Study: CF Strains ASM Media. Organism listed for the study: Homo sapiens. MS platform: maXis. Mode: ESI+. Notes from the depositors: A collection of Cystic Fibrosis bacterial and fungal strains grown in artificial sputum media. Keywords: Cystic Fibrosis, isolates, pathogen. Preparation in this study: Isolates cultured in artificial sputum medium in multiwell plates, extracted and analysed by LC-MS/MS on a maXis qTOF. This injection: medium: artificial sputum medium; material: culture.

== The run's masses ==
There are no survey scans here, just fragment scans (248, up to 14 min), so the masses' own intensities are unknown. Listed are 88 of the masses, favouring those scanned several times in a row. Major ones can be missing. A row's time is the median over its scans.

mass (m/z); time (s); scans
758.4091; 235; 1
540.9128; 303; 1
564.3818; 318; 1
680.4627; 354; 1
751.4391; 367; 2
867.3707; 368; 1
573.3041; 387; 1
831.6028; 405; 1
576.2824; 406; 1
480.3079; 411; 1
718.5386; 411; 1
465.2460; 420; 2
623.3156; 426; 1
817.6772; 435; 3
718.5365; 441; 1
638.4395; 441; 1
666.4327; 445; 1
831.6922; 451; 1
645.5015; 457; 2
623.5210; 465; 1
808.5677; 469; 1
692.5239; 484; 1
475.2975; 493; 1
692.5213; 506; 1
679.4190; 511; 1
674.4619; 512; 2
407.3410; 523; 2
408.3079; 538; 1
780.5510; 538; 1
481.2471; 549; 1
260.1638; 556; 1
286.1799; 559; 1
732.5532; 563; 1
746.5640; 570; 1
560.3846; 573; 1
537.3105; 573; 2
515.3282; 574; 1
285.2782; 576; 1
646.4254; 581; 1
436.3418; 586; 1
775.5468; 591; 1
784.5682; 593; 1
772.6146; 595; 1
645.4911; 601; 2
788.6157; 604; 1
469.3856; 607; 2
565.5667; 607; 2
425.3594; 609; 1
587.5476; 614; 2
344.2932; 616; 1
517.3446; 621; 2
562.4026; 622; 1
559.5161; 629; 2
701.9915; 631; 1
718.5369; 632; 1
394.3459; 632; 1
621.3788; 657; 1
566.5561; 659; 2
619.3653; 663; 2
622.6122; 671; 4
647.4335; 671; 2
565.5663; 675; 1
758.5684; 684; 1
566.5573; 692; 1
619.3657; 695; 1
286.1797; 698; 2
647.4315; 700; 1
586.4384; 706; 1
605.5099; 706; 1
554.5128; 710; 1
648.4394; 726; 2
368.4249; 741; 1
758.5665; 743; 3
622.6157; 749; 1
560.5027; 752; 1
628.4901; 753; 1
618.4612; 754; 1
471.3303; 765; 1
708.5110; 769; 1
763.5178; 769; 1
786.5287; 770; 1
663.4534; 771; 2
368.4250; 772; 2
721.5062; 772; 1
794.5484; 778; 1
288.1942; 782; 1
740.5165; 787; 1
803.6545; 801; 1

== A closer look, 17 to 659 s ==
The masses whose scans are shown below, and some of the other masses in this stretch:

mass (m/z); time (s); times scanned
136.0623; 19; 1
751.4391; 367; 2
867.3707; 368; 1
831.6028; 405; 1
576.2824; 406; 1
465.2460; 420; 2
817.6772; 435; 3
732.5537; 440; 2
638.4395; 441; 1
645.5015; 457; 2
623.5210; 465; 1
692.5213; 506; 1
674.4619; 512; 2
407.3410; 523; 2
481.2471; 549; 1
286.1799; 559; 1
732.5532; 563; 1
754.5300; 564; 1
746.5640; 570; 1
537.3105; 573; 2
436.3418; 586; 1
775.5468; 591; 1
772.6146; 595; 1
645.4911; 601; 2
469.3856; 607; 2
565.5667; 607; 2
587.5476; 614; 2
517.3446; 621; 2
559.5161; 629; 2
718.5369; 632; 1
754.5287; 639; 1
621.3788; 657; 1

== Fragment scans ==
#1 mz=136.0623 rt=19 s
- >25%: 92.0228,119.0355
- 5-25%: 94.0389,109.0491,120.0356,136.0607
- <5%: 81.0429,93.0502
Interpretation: Ion formula C5H6N5+; adduct and structure open. Likely class: Imidazopyrimidines.
Annotated peaks: 94.0389 C4H4N3+; 119.0355 C5H3N4+; 136.0607 C5H6N5+ (precursor)

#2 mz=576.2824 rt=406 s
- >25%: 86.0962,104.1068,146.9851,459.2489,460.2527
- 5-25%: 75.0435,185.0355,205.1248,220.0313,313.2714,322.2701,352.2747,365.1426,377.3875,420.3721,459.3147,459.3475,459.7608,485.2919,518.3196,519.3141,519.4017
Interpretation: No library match. Formula: undetermined. Fragments with one fitting formula: 104.1068 C5H14NO+, 86.0962 C5H12N+, 75.0435 C3H7O2+.

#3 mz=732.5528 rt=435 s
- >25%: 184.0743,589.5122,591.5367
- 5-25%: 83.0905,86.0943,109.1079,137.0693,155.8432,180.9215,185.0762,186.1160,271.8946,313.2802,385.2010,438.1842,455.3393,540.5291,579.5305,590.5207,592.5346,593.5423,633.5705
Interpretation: Ion formula C40H79NO8P+; adduct and structure open. Likely class: Glycerophospholipids.
Annotated peaks: 591.5367 C38H71O4+

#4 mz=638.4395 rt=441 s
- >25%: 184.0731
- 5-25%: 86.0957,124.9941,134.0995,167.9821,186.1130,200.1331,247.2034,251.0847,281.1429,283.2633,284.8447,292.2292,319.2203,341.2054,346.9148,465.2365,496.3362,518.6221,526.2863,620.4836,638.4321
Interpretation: Tentative composition C32H65NO9P+.
Annotated peaks: 86.0957 C5H12N+; 184.0731 C5H15NO4P+; 186.1130 C9H16NO3+; 283.2633 C18H35O2+; 292.2292 C18H30NO2+; 496.3362 C24H51NO7P+; 638.4321 C32H65NO9P+ (precursor)

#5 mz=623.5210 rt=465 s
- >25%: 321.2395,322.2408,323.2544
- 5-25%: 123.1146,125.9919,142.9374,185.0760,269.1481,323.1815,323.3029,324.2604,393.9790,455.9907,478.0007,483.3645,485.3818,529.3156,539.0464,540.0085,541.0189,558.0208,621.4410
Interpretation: Ion formula C36H72NaO6+; adduct and structure open. A better scan would help confirm this.
Annotated peaks: 321.2395 C18H34NaO3+; 323.2544 C18H36NaO3+; 483.3645 C26H52NaO6+

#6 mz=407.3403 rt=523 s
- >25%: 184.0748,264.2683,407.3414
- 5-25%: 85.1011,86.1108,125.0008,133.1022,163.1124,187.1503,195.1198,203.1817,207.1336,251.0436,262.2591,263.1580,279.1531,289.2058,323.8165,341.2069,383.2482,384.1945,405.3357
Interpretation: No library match. Formula: undetermined. Fragments with one fitting formula: 133.1022 C10H13+, 85.1011 C6H13+.

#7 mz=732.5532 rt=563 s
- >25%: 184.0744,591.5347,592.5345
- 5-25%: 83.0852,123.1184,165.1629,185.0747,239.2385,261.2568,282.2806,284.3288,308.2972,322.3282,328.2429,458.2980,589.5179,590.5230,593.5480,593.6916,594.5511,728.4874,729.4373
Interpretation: Ion formula C40H79NO8P+; adduct and structure open. Likely class: Glycerophospholipids.
Annotated peaks: 83.0852 C6H11+; 165.1629 C12H21+; 239.2385 C16H31O+; 261.2568 C19H33+; 282.2806 C18H36NO+; 284.3288 C19H42N+; 308.2972 C20H38NO+; 589.5179 C38H69O4+; 591.5347 C38H71O4+; 593.5480 C38H73O4+

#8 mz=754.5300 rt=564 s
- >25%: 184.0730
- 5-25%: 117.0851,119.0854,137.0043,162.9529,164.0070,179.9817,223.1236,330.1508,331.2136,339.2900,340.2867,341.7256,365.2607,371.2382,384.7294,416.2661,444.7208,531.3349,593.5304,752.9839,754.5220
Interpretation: Ion formula C40H78NNaO8P+; adduct and structure open. Likely class: Glycerophospholipids. This ion alone may not settle the call.
Annotated peaks: 119.0854 C9H11+; 164.0070 C2H8NNaO4P+

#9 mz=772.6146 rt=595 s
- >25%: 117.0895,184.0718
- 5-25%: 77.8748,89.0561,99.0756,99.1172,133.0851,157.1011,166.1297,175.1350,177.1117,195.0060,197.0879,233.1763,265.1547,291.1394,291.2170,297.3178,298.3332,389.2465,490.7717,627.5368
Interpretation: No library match. Formula: undetermined. Fragments with one fitting formula: 157.1011 C12H13+, 99.1172 C7H15+.

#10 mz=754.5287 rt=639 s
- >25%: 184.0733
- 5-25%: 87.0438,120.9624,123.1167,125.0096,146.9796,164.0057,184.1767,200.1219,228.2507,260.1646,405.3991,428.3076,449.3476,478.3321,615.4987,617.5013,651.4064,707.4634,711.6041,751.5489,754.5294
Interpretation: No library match. Formula: undetermined. Fragments with one fitting formula: 123.1167 C9H15+, 87.0438 C4H7O2+.

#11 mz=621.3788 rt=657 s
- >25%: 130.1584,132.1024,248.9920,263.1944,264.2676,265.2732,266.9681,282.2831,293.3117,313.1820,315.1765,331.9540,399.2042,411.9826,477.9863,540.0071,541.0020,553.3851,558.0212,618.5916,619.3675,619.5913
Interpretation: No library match. Formula: undetermined. Fragments with one fitting formula: 130.1584 C8H20N+.

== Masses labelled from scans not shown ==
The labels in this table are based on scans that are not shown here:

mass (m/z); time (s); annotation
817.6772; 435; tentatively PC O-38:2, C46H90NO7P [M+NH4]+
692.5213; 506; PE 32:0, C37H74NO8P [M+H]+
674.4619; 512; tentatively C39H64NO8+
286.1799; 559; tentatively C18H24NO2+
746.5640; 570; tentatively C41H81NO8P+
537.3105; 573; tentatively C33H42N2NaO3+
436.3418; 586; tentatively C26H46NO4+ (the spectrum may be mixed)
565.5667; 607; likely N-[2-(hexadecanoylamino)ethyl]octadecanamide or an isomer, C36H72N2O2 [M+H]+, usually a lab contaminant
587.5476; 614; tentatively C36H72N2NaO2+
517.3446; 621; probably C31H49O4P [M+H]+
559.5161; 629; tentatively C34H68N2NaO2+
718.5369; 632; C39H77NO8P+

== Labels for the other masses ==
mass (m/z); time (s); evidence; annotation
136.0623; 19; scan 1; C5H6N5+
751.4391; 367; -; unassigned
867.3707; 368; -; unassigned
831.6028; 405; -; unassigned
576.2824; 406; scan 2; unassigned
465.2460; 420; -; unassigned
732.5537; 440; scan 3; C40H79NO8P+
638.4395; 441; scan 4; tentatively C32H65NO9P+
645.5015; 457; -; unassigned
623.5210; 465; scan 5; probably C36H72NaO6+
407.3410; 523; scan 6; unassigned
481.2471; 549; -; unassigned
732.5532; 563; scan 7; C40H79NO8P+
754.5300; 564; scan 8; probably C40H78NNaO8P+
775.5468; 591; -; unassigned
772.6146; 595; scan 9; unassigned
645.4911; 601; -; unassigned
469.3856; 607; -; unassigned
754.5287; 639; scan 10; unassigned
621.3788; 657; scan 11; unassigned